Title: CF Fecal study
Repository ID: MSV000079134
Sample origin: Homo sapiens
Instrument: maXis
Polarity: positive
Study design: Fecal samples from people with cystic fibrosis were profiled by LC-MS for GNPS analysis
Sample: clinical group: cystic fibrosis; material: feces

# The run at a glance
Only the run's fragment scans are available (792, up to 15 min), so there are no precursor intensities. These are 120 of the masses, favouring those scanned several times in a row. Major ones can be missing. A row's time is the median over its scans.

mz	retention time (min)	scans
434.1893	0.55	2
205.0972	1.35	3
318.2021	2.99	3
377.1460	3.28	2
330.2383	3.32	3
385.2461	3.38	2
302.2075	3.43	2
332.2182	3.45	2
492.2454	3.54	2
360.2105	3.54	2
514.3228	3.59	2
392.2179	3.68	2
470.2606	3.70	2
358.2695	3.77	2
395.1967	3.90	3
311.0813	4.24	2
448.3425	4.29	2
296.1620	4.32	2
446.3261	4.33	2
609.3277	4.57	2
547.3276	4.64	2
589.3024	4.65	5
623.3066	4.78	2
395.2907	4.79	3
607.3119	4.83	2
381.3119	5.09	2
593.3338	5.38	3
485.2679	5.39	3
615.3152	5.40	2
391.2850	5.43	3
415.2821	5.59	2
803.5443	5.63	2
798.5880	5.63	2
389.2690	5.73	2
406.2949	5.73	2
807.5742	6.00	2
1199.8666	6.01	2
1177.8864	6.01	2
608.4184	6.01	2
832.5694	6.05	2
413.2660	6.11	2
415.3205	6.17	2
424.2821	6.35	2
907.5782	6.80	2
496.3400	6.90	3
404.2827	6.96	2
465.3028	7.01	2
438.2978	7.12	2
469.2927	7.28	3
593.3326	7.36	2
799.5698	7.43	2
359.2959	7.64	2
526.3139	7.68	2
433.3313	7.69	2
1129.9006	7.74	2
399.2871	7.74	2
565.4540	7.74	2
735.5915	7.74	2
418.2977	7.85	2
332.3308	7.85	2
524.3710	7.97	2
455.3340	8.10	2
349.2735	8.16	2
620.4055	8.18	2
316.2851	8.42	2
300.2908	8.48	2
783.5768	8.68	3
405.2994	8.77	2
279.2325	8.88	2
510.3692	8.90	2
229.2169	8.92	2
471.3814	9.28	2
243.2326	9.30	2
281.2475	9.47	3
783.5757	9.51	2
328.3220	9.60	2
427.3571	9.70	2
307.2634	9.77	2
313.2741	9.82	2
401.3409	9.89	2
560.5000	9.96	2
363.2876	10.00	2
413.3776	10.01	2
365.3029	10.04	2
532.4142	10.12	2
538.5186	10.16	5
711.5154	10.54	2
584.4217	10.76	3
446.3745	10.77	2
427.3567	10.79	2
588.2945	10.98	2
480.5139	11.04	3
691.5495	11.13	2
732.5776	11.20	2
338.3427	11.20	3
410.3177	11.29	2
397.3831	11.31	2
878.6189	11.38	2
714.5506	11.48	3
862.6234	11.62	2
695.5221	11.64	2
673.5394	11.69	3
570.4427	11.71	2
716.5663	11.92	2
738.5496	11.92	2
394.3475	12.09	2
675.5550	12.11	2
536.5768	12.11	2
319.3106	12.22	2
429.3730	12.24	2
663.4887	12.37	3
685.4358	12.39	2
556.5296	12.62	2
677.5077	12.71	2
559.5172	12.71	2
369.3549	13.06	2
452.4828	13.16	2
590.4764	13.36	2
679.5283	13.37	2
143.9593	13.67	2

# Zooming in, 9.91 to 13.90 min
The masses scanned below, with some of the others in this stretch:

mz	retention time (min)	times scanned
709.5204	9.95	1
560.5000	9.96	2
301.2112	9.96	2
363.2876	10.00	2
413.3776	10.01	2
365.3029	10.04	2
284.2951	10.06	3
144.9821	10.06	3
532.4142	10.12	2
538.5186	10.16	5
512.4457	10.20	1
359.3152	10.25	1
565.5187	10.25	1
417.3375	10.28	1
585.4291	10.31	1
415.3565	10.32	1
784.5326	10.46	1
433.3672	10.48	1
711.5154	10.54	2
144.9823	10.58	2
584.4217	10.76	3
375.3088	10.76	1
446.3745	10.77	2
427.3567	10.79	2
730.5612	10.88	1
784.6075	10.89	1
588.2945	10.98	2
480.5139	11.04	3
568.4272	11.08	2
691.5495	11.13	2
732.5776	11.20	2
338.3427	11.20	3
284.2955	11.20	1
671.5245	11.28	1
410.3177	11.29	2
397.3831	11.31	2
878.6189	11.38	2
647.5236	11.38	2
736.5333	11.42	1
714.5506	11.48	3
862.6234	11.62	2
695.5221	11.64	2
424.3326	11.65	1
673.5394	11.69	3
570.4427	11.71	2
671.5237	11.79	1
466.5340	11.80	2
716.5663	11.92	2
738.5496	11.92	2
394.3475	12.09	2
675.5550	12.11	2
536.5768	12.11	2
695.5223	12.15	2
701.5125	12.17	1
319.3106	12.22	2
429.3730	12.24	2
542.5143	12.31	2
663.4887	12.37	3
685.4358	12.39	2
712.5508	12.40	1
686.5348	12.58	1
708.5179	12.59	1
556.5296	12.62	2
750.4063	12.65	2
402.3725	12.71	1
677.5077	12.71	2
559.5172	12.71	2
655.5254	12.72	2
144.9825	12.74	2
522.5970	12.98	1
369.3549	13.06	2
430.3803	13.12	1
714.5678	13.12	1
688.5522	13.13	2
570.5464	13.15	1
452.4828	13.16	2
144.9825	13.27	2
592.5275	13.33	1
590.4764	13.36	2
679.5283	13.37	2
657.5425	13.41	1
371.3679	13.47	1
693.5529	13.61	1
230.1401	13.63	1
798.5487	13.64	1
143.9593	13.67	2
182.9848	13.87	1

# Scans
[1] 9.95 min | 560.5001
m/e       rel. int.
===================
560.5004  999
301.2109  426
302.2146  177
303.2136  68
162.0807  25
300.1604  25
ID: Ion formula C34H67NNaO3+; adduct and structure open. This ion alone may not settle the call.

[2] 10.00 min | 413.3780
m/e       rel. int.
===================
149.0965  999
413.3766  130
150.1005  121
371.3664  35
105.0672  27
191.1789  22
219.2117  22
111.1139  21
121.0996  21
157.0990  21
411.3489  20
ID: Tentative composition C29H49O+. This scan alone may not settle the call.
Annotated peaks:
  413.3766 = C29H49O+ (precursor)
  149.0965 = C10H13O+

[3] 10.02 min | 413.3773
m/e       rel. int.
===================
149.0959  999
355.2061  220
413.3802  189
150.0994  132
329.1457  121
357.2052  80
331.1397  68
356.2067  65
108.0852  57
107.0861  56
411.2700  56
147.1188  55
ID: C29H49O+; most likely C29H48O as [M+H]+. No structure assigned. Likely class: Prenol lipids.
Annotated peaks:
  413.3802 = C29H49O+ (precursor)
  149.0959 = C10H13O+
  107.0861 = C8H11+

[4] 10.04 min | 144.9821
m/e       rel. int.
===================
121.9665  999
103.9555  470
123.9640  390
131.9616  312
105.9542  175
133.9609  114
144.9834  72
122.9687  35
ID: Likely inorganic or metal-containing ion.

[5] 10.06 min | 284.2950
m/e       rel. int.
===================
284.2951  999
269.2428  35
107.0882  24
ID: Ion formula C18H38NO+; adduct and structure open. This scan alone may not settle the call.

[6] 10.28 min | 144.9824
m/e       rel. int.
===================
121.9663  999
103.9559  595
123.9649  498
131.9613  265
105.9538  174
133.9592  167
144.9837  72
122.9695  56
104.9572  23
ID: Likely inorganic or metal-containing ion.

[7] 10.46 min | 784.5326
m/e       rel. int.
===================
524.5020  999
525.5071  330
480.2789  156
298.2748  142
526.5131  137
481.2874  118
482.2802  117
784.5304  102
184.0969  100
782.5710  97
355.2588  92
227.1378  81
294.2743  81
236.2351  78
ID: A weak lead: PI-Cer 33:0;O3, C39H78NO12P, [M+H]+.
Annotated peaks:
  784.5304 = C39H79NO12P+ (precursor)
  524.5020 = C33H66NO3+
  298.2748 = C18H36NO2+
  184.0969 = C9H14NO3+

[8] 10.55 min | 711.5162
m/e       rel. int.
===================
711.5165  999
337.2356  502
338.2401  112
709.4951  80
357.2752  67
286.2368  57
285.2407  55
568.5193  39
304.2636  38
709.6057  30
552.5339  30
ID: Tentative composition C42H72NaO7+. This ion alone may not settle the call.
Annotated peaks:
  711.5165 = C42H72NaO7+ (precursor)
  357.2752 = C22H38NaO2+
  337.2356 = C18H34NaO4+

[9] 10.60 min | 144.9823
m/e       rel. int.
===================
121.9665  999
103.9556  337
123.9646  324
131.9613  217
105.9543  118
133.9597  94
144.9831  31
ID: Likely inorganic or metal-containing ion.

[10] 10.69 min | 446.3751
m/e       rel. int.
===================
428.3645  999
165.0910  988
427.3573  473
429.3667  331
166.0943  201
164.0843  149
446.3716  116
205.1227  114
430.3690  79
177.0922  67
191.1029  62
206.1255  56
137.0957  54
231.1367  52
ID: Mass differences fit H2O to 428.3645. Candidate ion formulas, none certain: C27H48N3O2+, score 0.38; C25H53NO3P+, score 0.11. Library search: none.

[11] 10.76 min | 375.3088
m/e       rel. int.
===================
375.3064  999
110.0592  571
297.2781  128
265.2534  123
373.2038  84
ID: Ion formula C24H40NO2+; adduct and structure open. What was isolated is the M+1 isotope of that ion.

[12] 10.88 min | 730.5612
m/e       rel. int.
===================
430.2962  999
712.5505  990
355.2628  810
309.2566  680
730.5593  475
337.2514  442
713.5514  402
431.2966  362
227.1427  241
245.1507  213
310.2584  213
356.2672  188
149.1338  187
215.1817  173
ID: C44H76NO7+; most likely C44H75NO7 as [M+H]+. No structure assigned. Likely class: Steroids and steroid derivatives.
Possible structures for C44H75NO7 [M+H]+ (probability):
  CCCCCCC(O)CCCCCCCCCCC(=O)OC1CCC2(C)C(CCC3C2CC(=O)C2(C)C(C(C)CCC(=O)NCC(=O)O)CCC32)C1 (in silico): 0.22
  something else: 0.78
Annotated peaks:
  730.5593 = C44H76NO7+ (precursor)
  712.5505 = C44H74NO6+
  430.2962 = C26H40NO4+
  355.2628 = C24H35O2+
  337.2514 = C24H33O+
  309.2566 = C23H33+
  227.1427 = C16H19O+

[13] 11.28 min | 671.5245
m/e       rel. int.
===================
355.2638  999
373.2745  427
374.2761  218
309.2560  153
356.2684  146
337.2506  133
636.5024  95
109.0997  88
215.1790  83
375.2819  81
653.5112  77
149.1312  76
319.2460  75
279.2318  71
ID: No formula scored well. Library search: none.

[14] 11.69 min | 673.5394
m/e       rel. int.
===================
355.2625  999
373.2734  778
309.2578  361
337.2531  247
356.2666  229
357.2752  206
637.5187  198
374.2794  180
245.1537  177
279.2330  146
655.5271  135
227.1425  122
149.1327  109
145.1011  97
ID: C42H73O6+; most likely C42H72O6 as [M+H]+. No structure assigned. Likely class: Steroids and steroid derivatives.
Annotated peaks:
  655.5271 = C42H71O5+
  637.5187 = C42H69O4+
  373.2734 = C24H37O3+
  355.2625 = C24H35O2+
  337.2531 = C24H33O+
  309.2578 = C23H33+
  245.1537 = C16H21O2+
  227.1425 = C16H19O+
  149.1327 = C11H17+
  145.1011 = C11H13+

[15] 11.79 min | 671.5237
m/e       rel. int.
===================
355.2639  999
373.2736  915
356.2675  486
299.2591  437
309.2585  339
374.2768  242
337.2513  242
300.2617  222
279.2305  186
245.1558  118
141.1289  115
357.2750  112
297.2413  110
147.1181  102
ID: C42H71O6+; most likely C42H70O6 as [M+H]+. No structure assigned. Likely class: Steroids and steroid derivatives.
Annotated peaks:
  373.2736 = C24H37O3+
  355.2639 = C24H35O2+
  337.2513 = C24H33O+
  309.2585 = C23H33+
  299.2591 = C18H35O3+
  297.2413 = C18H33O3+
  279.2305 = C18H31O2+

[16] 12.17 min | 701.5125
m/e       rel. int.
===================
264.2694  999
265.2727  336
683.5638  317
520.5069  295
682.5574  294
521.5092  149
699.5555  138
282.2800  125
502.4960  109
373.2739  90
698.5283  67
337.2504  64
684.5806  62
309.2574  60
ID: Tentative composition C44H70NaO5+. This ion alone may not settle the call. Much of the strong signal is not assigned to this ion.

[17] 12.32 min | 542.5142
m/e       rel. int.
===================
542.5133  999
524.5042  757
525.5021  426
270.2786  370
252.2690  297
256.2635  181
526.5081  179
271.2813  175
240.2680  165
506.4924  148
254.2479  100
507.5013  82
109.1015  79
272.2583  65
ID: C33H68NO4+; most likely C33H67NO4 as [M+H]+. No structure assigned. Likely class: Sphingolipids.
Annotated peaks:
  542.5133 = C33H68NO4+ (precursor)
  524.5042 = C33H66NO3+
  506.4924 = C33H64NO2+
  272.2583 = C16H34NO2+
  270.2786 = C17H36NO+
  256.2635 = C16H34NO+
  254.2479 = C16H32NO+
  252.2690 = C17H34N+
  240.2680 = C16H34N+
  109.1015 = C8H13+

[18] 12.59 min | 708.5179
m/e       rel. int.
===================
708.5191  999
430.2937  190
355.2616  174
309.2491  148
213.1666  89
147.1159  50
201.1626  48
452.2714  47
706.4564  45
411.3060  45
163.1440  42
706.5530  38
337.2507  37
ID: C42H71NNaO6+; most likely C42H71NO6 as [M+Na]+. No structure assigned. Likely class: Steroids and steroid derivatives. This ion alone may not settle the call.
Annotated peaks:
  708.5191 = C42H71NNaO6+ (precursor)
  411.3060 = C22H44NaO5+
  337.2507 = C22H34NaO+
  147.1159 = C11H15+

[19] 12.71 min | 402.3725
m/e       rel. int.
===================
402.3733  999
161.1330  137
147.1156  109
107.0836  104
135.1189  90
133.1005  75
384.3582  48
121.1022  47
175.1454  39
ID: Ion formula C27H48NO+; adduct and structure open.

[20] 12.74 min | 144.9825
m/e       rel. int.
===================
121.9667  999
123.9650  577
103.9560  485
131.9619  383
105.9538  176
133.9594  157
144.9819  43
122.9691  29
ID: Likely inorganic or metal-containing ion.

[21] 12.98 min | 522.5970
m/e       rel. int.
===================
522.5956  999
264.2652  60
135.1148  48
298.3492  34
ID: Tentative composition C36H76N+.

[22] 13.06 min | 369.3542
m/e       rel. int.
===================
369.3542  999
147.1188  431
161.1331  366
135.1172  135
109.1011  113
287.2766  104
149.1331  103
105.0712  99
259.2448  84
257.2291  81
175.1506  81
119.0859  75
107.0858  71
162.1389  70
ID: By mass alone: 135.1172 C10H15+, 119.0859 C9H11+, 109.1011 C8H13+, 107.0858 C8H11+. No formula scored well. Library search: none.

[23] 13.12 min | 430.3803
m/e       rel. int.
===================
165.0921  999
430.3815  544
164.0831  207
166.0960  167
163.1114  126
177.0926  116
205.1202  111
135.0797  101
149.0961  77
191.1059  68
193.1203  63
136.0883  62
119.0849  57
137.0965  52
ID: By mass alone: 149.0961 C10H13O+, 137.0965 C9H13O+, 119.0849 C9H11+. No formula scored well. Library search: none.

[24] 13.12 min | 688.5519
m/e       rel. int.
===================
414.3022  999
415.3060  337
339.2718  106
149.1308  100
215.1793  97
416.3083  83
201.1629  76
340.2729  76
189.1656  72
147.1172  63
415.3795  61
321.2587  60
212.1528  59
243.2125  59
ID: Ion formula C42H74NO6+; adduct and structure open. This scan alone may not settle the call.

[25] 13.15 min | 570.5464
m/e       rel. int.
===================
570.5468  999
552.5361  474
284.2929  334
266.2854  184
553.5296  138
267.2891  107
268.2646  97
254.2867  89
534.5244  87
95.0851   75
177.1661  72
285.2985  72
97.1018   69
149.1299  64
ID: Ion formula C35H72NO4+; adduct and structure open. This scan alone may not settle the call.

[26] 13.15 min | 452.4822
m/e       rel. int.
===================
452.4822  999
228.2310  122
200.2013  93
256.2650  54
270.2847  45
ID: Ion formula C30H62NO+; adduct and structure open.

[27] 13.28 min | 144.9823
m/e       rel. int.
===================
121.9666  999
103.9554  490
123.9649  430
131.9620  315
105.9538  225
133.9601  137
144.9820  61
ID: Likely inorganic or metal-containing ion.

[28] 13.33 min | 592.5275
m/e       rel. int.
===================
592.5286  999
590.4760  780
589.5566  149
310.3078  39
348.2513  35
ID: Ion formula C35H71NNaO4+; adduct and structure open. This ion alone may not settle the call.

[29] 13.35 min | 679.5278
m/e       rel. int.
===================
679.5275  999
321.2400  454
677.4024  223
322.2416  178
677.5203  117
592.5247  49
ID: Tentative composition C42H72NaO5+. This ion alone may not settle the call.

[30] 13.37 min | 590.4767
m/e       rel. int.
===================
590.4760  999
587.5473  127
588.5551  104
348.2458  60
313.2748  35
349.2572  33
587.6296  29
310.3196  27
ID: Tentative composition C34H65NNaO5+. This scan alone may not settle the call.

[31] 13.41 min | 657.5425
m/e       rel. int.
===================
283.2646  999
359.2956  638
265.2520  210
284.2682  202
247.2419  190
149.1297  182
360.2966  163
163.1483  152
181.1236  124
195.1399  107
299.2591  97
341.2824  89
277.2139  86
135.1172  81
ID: By mass alone: 163.1483 C12H19+, 135.1172 C10H15+. No formula scored well. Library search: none.

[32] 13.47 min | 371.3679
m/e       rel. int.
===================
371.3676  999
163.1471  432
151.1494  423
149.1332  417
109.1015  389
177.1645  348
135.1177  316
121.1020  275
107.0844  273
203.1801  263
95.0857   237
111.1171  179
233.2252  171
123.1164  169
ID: Ion formula C27H47+; adduct and structure open. Likely class: Steroids and steroid derivatives.
Annotated peaks:
  371.3676 = C27H47+ (precursor)
  233.2252 = C17H29+
  203.1801 = C15H23+
  177.1645 = C13H21+
  163.1471 = C12H19+
  149.1332 = C11H17+
  135.1177 = C10H15+
  123.1164 = C9H15+
  121.1020 = C9H13+
  111.1171 = C8H15+
  109.1015 = C8H13+
  95.0857 = C7H11+

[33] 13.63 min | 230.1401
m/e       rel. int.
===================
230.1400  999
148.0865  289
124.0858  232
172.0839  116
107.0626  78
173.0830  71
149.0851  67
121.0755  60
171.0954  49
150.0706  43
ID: Ion formula C12H16N5+; adduct and structure open. This scan alone may not settle the call.

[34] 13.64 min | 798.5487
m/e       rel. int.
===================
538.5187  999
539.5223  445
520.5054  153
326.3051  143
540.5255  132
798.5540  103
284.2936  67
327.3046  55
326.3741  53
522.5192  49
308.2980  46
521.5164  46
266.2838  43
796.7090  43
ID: A weak lead: PI-Cer 34:0;O3, C40H80NO12P, [M+H]+.
Annotated peaks:
  798.5540 = C40H81NO12P+ (precursor)
  538.5187 = C34H68NO3+
  327.3046 = C24H39+
  326.3051 = C20H40NO2+
  284.2936 = C18H38NO+
  266.2838 = C18H36N+

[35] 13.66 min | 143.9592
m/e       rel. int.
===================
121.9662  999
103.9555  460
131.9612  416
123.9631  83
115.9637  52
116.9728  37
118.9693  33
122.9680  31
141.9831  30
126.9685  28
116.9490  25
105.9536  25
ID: Likely inorganic or metal-containing ion.

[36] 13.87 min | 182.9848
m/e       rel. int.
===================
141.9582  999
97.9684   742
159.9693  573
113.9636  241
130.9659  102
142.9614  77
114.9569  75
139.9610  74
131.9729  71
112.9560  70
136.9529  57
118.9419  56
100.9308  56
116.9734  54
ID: Likely inorganic or metal-containing ion.

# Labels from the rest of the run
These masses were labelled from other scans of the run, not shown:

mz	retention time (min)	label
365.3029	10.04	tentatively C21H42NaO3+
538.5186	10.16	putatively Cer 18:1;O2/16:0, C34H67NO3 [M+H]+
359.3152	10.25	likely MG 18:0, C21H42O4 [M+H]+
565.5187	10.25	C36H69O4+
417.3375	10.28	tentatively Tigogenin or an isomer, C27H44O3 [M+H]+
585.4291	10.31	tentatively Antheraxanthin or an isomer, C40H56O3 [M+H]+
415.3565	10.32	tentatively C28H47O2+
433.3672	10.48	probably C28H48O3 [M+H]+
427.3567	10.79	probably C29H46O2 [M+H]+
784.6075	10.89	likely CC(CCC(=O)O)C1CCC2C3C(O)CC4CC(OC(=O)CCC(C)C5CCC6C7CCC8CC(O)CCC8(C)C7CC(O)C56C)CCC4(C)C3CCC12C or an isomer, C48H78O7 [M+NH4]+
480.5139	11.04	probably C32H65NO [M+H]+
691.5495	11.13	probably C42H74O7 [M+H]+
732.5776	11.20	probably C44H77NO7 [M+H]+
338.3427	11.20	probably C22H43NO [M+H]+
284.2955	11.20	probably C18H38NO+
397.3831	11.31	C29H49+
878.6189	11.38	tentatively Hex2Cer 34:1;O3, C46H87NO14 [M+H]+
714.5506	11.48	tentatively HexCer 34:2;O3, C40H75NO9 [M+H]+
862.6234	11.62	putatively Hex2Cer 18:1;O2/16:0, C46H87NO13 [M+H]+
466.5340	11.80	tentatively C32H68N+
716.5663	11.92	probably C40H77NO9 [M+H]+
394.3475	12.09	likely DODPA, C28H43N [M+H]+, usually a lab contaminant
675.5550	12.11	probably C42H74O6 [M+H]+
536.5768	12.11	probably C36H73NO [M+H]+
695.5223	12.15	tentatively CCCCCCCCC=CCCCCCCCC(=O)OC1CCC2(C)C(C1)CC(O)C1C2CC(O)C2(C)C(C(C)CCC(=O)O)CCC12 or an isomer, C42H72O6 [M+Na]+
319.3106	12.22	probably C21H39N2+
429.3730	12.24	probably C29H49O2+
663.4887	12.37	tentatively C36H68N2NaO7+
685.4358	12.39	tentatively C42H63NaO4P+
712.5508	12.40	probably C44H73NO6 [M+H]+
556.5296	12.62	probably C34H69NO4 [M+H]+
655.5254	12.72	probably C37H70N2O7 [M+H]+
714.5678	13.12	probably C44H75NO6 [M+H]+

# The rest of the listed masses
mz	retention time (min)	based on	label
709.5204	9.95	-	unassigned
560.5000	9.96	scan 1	probably C34H67NNaO3+
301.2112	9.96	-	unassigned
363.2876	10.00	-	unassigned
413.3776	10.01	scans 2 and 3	probably C29H48O [M+H]+
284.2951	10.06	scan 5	probably C18H38NO+
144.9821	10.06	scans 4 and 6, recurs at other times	probably an inorganic or metal-containing ion (perhaps background, or a peak's tail)
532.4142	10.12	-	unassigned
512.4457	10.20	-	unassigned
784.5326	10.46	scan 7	tentatively PI-Cer 33:0;O3, C39H78NO12P [M+H]+
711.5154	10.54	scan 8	tentatively C42H72NaO7+
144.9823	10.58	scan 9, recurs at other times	probably an inorganic or metal-containing ion (perhaps background, or a peak's tail)
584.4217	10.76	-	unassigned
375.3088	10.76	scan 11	perhaps an isotope peak of C24H40NO2+
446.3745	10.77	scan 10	unassigned
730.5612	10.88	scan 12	probably C44H75NO7 [M+H]+
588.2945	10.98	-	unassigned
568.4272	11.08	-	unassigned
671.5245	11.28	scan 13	unassigned
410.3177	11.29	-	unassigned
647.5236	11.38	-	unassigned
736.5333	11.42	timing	probably [M+Na]+ of the molecule that gives 714.5506 (tentatively HexCer 34:2;O3)
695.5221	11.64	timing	probably [M+Na]+ of the molecule that gives 673.5394 (C42H72O6)
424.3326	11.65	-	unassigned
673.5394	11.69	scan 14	probably C42H72O6 [M+H]+
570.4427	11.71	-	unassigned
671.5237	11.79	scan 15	probably C42H70O6 [M+H]+
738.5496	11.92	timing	probably [M+Na]+ of the molecule that gives 716.5663 (C40H77NO9)
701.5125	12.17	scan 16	tentatively C44H70NaO5+ (the spectrum may be mixed)
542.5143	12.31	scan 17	probably C33H67NO4 [M+H]+
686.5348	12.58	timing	probably [M+H]+ of the molecule that gives 708.5179 (C42H71NO6)
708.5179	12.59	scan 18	probably C42H71NO6 [M+Na]+
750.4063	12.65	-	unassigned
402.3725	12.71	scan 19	probably C27H48NO+
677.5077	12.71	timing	probably [M+Na]+ of the molecule that gives 655.5254 (C37H70N2O7)
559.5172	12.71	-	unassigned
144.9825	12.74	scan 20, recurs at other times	probably an inorganic or metal-containing ion (perhaps background, or a peak's tail)
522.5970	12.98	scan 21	tentatively C36H76N+
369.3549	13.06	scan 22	unassigned
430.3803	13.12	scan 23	unassigned
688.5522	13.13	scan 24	probably C42H74NO6+
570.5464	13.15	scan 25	probably C35H72NO4+
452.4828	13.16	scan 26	probably C30H62NO+
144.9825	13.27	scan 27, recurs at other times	probably an inorganic or metal-containing ion (perhaps background, or a peak's tail)
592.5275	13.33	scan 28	probably C35H71NNaO4+
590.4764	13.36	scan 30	tentatively C34H65NNaO5+
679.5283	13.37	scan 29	tentatively C42H72NaO5+
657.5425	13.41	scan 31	unassigned
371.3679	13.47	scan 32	C27H47+
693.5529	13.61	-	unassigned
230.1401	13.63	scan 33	probably C12H16N5+
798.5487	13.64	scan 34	tentatively PI-Cer 34:0;O3, C40H80NO12P [M+H]+
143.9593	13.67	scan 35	probably an inorganic or metal-containing ion
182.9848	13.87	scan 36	probably an inorganic or metal-containing ion

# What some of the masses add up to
- At 11.48 min, 2 masses probably come from one molecule, tentatively HexCer 34:2;O3 (C40H75NO9): 714.5506 [M+H]+ and 736.5333 [M+Na]+.
- At 11.69 min, 2 masses probably come from one molecule, C42H72O6: 673.5394 [M+H]+ and 695.5221 [M+Na]+.
- At 11.92 min, 2 masses probably come from one molecule, C40H77NO9: 716.5663 [M+H]+ and 738.5496 [M+Na]+.
- At 12.59 min, 2 masses probably come from one molecule, C42H71NO6: 708.5179 [M+Na]+ and 686.5348 [M+H]+.
- At 12.72 min, 2 masses probably come from one molecule, C37H70N2O7: 655.5254 [M+H]+ and 677.5077 [M+Na]+.